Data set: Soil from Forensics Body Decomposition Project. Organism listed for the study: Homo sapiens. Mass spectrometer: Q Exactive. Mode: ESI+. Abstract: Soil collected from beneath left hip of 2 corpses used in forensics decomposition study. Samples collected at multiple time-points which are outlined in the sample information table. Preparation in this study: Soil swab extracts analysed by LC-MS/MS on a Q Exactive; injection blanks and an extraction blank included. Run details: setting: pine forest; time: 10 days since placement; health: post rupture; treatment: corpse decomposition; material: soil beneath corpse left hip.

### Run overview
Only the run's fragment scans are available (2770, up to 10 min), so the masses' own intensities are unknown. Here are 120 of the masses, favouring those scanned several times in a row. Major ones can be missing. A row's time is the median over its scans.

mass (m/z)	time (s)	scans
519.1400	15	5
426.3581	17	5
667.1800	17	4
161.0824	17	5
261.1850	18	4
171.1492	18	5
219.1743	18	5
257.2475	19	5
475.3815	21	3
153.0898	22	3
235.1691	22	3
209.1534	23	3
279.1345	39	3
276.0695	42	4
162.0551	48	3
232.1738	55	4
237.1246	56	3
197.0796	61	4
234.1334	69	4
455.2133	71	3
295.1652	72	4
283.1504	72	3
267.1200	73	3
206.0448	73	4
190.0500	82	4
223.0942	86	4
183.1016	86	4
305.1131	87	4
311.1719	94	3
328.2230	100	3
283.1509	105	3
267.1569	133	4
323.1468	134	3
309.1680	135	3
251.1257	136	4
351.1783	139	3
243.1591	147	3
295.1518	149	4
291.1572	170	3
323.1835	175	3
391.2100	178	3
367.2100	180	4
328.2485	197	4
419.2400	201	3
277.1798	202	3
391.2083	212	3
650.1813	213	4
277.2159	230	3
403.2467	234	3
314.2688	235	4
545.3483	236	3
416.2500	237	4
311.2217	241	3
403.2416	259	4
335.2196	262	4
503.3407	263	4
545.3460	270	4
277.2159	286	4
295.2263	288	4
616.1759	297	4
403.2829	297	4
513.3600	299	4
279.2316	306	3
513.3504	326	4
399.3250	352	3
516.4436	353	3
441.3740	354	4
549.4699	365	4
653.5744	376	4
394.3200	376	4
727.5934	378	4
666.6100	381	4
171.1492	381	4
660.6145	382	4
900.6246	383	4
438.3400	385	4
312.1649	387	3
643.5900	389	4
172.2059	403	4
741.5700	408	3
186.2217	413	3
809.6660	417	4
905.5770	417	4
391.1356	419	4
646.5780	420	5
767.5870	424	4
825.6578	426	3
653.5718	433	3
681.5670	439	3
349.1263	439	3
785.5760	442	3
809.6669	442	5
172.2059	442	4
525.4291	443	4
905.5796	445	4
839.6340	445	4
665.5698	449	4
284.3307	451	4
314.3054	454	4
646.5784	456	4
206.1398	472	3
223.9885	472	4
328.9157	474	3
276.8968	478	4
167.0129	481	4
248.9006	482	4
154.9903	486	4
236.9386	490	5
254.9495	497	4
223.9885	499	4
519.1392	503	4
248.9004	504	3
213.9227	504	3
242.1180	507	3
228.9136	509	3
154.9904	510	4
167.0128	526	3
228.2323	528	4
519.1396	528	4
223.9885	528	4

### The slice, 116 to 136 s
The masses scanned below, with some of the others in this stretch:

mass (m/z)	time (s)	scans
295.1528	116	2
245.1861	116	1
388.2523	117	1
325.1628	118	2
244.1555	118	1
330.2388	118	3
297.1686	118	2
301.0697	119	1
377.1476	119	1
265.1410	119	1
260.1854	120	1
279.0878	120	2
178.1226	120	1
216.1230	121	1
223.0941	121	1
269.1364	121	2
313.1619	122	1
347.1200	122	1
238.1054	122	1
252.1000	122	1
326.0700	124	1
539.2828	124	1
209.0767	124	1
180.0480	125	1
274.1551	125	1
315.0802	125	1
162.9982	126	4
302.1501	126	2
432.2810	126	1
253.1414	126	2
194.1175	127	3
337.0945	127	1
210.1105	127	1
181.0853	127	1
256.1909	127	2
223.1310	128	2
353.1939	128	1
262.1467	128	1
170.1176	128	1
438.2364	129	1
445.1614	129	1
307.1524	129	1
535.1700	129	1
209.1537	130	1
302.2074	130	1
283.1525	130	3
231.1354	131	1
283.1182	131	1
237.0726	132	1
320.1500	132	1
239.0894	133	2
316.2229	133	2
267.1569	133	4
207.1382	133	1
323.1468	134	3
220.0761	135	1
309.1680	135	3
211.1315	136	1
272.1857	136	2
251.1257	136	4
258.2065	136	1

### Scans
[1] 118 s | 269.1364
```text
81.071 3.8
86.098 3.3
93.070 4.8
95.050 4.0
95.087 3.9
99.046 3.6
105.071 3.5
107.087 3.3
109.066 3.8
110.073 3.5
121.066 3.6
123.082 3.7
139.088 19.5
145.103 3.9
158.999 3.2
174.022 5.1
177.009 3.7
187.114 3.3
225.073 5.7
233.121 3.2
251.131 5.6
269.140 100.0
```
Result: Small ions: 93.070 C7H9+.

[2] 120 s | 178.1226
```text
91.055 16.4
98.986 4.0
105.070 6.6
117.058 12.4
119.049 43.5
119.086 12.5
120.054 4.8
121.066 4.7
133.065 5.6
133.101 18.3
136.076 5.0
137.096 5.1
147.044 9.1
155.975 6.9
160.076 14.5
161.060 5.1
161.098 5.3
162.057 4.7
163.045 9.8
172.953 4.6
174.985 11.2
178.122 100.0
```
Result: Ion C11H16NO+, likely [M+H]+ of C11H15NO; structure open.
Annotated peaks: 91.055: C7H7+; 105.070: C8H9+; 117.058: C8H7N+•; 119.049: C8H7O+; 119.086: C9H11+; 133.065: C9H9O+; 136.076: C8H10NO+; 137.096: C9H13O+; 178.122: precursor

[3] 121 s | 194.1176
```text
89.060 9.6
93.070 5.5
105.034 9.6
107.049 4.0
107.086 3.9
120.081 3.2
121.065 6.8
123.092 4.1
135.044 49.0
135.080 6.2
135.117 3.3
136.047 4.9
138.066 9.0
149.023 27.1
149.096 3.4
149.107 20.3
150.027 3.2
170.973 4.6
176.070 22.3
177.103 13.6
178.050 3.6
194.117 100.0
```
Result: Composition C11H16NO2+; not identified further.

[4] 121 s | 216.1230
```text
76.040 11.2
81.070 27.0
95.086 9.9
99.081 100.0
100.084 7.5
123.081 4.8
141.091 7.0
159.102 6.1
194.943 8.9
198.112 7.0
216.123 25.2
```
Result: Ion C10H18NO4+, likely [M+H]+ of C10H17NO4; structure open. Likely class: Carboxylic acids and derivatives.
Annotated peaks: 76.040: C2H6NO2+; 81.070: C6H9+; 95.086: C7H11+; 99.081: C6H11O+; 123.081: C8H11O+; 141.091: C8H13O2+; 159.102: C8H15O3+; 198.112: C10H16NO3+; 216.123: precursor
Structure candidates for C10H17NO4 [M+H]+, most likely first: 0.15 CC1CCCC(CC(=O)NCC(=O)O)O1 (in silico); 0.85 none of these

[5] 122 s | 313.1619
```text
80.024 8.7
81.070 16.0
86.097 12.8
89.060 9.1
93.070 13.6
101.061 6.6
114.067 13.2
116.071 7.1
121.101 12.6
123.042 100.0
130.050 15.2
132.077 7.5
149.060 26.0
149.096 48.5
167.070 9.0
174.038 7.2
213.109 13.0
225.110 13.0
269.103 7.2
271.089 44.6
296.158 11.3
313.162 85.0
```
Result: Small ions: 116.071 C5H10NO2+, 93.070 C7H9+, 89.060 C4H9O2+, 86.097 C5H12N+, 81.070 C6H9+, 80.024 C3H2N3+.

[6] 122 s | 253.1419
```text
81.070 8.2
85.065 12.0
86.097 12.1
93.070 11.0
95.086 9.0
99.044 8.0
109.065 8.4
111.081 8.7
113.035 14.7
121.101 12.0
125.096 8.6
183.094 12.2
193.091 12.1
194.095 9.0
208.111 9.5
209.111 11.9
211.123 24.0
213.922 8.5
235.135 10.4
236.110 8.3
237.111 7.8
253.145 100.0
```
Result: Small ions: 95.086 C7H11+, 86.097 C5H12N+, 85.065 C5H9O+, 81.070 C6H9+. Possible markers: 86.097 (leucine or isoleucine immonium).

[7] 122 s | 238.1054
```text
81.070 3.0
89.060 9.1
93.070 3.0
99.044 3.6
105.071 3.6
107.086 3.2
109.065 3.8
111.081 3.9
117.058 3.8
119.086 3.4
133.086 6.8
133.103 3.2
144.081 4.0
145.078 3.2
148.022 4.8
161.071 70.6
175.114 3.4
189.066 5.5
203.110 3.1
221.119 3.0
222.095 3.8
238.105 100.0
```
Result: Comes out with scan 4, and the two masses fit one molecule, C10H17NO4, as [M+H]+ there and [M+Na]+ here. That would make the ion C10H17NNaO4+.

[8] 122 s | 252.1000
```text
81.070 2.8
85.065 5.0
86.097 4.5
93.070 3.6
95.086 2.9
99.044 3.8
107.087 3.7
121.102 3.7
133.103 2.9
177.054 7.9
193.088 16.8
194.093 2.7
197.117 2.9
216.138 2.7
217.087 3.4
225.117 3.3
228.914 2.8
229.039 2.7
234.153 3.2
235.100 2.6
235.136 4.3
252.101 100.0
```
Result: Small ions: 95.086 C7H11+, 93.070 C7H9+, 86.097 C5H12N+, 85.065 C5H9O+, 81.070 C6H9+. Possible markers: 86.097 (leucine or isoleucine immonium).

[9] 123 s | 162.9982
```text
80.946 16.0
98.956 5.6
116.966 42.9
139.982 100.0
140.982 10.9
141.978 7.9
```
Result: Likely inorganic or metal-containing ion.

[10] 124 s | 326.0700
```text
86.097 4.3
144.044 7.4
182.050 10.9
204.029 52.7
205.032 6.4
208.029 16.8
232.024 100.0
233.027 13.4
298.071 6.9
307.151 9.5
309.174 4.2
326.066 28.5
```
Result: Candidate ion formulas, none certain: C14H16NO6S+ 0.09.

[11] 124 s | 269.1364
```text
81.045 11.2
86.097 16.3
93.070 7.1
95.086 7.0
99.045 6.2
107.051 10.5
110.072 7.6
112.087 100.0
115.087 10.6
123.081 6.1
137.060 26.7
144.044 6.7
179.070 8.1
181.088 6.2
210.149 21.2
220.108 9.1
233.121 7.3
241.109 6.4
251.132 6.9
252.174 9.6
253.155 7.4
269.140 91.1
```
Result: Small ions: 115.087 C5H11N2O+, 95.086 C7H11+, 93.070 C7H9+, 86.097 C5H12N+, 81.045 C4H5N2+. Possible markers: 86.097 (leucine or isoleucine immonium).

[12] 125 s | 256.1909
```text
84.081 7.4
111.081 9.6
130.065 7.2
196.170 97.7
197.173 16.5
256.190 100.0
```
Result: Best ion formula, uncertain: C14H26NO3+.
Annotated peaks: 84.081: C5H10N+; 111.081: C7H11O+; 130.065: C9H8N+; 196.170: C12H22NO+; 256.190: precursor

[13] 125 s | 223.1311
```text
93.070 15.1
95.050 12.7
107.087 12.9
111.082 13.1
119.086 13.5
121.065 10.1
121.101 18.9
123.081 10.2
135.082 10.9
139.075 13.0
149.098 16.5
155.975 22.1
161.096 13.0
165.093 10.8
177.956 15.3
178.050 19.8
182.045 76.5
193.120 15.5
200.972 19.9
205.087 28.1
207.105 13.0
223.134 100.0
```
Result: Best ion formula, uncertain: C13H19O3+. This spectrum alone may not be enough to confirm it.

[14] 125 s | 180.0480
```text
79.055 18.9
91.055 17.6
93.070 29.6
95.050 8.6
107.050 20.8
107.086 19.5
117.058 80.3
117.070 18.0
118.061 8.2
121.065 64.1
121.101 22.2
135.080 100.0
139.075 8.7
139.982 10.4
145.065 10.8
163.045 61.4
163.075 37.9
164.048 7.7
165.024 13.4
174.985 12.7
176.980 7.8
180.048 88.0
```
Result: Best ion formula, uncertain: C9H10NOS+.
Annotated peaks: 79.055: C6H7+; 91.055: C7H7+; 93.070: C7H9+; 95.050: C6H7O+; 107.050: C7H7O+; 117.058: C8H7N+•; 117.070: C9H9+; 121.065: C8H9O+; 163.045: C9H9NS+•; 165.024: C8H7NOS+•; 180.048: precursor
Structure candidates for C9H9NOS [M+H]+, most likely first: 0.34 4-Methoxybenzyl isothiocyanate, COc1ccc(CN=C=S)cc1; 0.66 none of these

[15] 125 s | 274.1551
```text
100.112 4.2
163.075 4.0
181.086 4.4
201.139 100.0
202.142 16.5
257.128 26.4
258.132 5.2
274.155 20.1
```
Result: Ion C15H20N3O2+, likely [M+H]+ of C15H19N3O2; structure open.
Annotated peaks: 100.112: C6H14N+; 163.075: C10H11O2+; 201.139: C13H17N2+; 257.128: C15H17N2O2+; 274.155: precursor

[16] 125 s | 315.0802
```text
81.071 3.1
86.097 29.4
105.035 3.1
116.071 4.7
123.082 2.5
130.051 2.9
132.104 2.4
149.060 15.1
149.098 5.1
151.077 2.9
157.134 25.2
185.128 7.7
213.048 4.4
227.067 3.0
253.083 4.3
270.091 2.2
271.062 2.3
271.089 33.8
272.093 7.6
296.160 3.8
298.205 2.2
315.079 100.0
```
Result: Small ions: 116.071 C5H10NO2+, 86.097 C5H12N+. Possible markers: 86.097 (leucine or isoleucine immonium).

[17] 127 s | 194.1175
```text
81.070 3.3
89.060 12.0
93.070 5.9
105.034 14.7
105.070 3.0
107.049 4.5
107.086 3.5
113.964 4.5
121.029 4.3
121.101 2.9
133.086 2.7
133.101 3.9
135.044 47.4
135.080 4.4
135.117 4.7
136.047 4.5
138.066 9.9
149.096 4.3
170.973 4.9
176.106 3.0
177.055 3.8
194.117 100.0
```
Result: Composition C11H16NO2+; not identified further.
Annotated peaks: 81.070: C6H9+; 93.070: C7H9+; 105.034: C7H5O+; 105.070: C8H9+; 107.049: C7H7O+; 107.086: C8H11+; 121.029: C7H5O2+; 135.044: C8H7O2+; 135.080: C9H11O+; 149.096: C10H13O+; 194.117: precursor

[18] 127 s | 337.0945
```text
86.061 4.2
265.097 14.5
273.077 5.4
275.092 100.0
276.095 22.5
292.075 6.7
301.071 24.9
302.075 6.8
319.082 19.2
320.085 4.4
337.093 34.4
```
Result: Ion C17H13N4O4+, likely [M+H]+ of C17H12N4O4; structure open.
Annotated peaks: 265.097: C16H13N2O2+; 273.077: C16H9N4O+; 275.092: C16H11N4O+; 301.071: C17H9N4O2+; 319.082: C17H11N4O3+; 337.093: precursor

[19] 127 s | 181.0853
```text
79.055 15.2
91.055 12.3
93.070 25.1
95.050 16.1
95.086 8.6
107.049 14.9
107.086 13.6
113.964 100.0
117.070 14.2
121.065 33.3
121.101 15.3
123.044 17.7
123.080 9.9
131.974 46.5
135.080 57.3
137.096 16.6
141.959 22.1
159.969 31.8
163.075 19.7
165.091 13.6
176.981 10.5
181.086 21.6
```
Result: Best ion formula, uncertain: C10H13O3+.
Annotated peaks: 79.055: C6H7+; 91.055: C7H7+; 93.070: C7H9+; 95.050: C6H7O+; 95.086: C7H11+; 107.049: C7H7O+; 107.086: C8H11+; 117.070: C9H9+; 121.065: C8H9O+; 123.044: C7H7O2+; 123.080: C8H11O+; 135.080: C9H11O+; 137.096: C9H13O+; 163.075: C10H11O2+; 181.086: precursor

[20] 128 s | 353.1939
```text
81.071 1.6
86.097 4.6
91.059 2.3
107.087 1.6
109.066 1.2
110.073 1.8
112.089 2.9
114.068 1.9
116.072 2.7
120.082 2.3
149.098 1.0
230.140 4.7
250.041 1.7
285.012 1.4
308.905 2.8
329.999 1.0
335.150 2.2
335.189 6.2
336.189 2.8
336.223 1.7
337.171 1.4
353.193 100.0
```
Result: Small ions: 109.066 C7H9O+, 86.097 C5H12N+, 81.071 C6H9+. Possible markers: 86.097 (leucine or isoleucine immonium).

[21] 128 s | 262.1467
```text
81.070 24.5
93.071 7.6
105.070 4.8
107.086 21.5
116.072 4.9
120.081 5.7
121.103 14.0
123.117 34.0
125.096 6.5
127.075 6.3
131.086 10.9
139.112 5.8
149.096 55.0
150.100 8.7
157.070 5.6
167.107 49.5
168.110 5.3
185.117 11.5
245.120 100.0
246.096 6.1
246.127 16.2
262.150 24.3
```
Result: Best ion formula, uncertain: C12H24NO3S+.
Annotated peaks: 81.070: C6H9+; 105.070: C8H9+; 107.086: C8H11+; 120.081: C8H10N+; 123.117: C9H15+; 125.096: C8H13O+; 127.075: C7H11O2+; 131.086: C10H11+; 139.112: C9H15O+; 149.096: C10H13O+; 167.107: C10H15O2+; 185.117: C10H17O3+; 245.120: C12H21O3S+; 262.150: precursor

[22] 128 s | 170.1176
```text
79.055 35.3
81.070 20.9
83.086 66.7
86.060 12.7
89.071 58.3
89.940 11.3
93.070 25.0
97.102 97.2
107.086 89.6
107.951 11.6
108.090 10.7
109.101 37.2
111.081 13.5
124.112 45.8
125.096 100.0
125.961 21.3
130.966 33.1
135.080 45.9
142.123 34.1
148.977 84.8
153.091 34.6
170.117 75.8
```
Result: Composition C9H16NO2+; not identified further.
Annotated peaks: 79.055: C6H7+; 81.070: C6H9+; 83.086: C6H11+; 86.060: C4H8NO+; 93.070: C7H9+; 97.102: C7H13+; 107.086: C8H11+; 109.101: C8H13+; 111.081: C7H11O+; 124.112: C8H14N+; 125.096: C8H13O+; 135.080: C9H11O+; 142.123: C8H16NO+; 153.091: C9H13O2+; 170.117: precursor

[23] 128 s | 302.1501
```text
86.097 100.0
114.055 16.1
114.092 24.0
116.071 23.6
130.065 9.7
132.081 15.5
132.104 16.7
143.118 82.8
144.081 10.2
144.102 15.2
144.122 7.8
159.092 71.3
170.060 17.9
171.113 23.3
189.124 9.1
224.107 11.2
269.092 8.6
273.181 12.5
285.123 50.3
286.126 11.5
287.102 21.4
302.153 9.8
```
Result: Likely trp-pro, NC(Cc1c[nH]c2ccccc12)C(=O)N1CCCC1C(=O)O or a close isomer (C16H19N3O3, [M+H]+). Likely class: Carboxylic acids and derivatives.
Annotated peaks: 86.097: C5H12N+; 114.055: C5H8NO2+; 114.092: C6H12NO+; 116.071: C5H10NO2+; 130.065: C9H8N+; 132.081: C9H10N+; 143.118: C7H15N2O+; 144.081: C10H10N+; 144.102: C7H14NO2+; 159.092: C10H11N2+; 170.060: C11H8NO+; 171.113: C8H15N2O2+; 224.107: C15H14NO+; 285.123: C16H17N2O3+; 302.153: precursor

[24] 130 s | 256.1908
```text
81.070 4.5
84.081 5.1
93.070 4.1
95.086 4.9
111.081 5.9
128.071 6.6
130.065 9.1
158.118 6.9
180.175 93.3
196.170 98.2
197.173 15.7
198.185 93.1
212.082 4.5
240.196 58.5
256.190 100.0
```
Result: Ion C14H26NO3+, likely [M+H]+ of C14H25NO3; structure open.
Annotated peaks: 81.070: C6H9+; 84.081: C5H10N+; 93.070: C7H9+; 95.086: C7H11+; 111.081: C7H11O+; 128.071: C6H10NO2+; 130.065: C9H8N+; 158.118: C8H16NO2+; 180.175: C12H22N+; 196.170: C12H22NO+; 198.185: C12H24NO+; 256.190: precursor

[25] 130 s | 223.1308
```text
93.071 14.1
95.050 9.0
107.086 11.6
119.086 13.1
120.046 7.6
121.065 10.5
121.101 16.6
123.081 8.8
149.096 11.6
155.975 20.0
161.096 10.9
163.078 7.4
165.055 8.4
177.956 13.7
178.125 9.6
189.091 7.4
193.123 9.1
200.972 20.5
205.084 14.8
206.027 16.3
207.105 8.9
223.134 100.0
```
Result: Best ion formula, uncertain: C13H19O3+. This spectrum alone may not be enough to confirm it.

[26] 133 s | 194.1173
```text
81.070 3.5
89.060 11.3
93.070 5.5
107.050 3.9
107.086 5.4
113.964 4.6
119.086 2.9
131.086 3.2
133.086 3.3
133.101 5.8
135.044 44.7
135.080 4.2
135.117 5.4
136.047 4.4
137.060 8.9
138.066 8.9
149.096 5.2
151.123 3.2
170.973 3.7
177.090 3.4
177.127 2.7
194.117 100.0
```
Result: Composition C11H16NO2+; not identified further.
Annotated peaks: 81.070: C6H9+; 93.070: C7H9+; 107.050: C7H7O+; 107.086: C8H11+; 119.086: C9H11+; 131.086: C10H11+; 135.044: C8H7O2+; 135.080: C9H11O+; 137.060: C8H9O2+; 149.096: C10H13O+; 194.117: precursor

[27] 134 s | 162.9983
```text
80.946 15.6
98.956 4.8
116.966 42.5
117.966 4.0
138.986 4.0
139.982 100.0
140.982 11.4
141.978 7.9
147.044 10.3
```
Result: Likely inorganic or metal-containing ion.

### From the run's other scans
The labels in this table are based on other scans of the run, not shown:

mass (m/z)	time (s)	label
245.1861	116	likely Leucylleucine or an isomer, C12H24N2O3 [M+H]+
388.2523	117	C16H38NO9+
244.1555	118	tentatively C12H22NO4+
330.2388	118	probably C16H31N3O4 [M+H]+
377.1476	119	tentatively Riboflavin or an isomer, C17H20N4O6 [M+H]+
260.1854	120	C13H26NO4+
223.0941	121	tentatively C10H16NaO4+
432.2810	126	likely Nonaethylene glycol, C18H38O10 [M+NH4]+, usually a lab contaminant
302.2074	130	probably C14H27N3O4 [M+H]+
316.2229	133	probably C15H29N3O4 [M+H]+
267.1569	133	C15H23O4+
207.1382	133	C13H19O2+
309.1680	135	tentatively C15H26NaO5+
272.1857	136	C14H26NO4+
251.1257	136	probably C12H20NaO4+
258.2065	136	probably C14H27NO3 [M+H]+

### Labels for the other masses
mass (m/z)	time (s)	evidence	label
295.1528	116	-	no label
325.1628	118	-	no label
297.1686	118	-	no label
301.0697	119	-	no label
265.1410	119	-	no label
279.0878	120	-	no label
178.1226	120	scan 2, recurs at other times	probably C11H15NO [M+H]+ (perhaps background, or a peak's tail)
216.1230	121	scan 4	probably C10H17NO4 [M+H]+
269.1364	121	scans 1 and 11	no label
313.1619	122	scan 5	no label
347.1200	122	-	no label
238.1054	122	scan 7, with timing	probably [M+Na]+ of the molecule that gives 216.1230 (C10H17NO4)
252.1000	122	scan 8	no label
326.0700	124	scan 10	no label
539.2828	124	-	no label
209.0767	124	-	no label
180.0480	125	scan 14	tentatively C9H10NOS+
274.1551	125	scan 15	probably C15H19N3O2 [M+H]+
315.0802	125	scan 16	no label
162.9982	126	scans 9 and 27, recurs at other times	probably an inorganic or metal-containing ion (perhaps background, or a peak's tail)
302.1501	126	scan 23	likely trp-pro or an isomer, C16H19N3O3 [M+H]+
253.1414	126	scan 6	no label
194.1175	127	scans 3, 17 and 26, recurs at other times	probably C11H16NO2+ (perhaps background, or a peak's tail)
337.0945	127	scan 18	probably C17H12N4O4 [M+H]+
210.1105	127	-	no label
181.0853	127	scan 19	tentatively C10H13O3+
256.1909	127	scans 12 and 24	probably C14H25NO3 [M+H]+
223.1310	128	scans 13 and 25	tentatively C13H19O3+
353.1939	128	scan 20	no label
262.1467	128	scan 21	tentatively C12H24NO3S+
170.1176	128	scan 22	C9H16NO2+
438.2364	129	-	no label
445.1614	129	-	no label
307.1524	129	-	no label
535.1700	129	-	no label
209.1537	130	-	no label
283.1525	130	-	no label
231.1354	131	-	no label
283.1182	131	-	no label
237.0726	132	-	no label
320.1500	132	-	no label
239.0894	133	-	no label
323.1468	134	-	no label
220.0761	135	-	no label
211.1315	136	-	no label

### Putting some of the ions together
- At 121 s, 2 masses probably come from one molecule, C10H17NO4: 216.1230 [M+H]+ and 238.1054 [M+Na]+.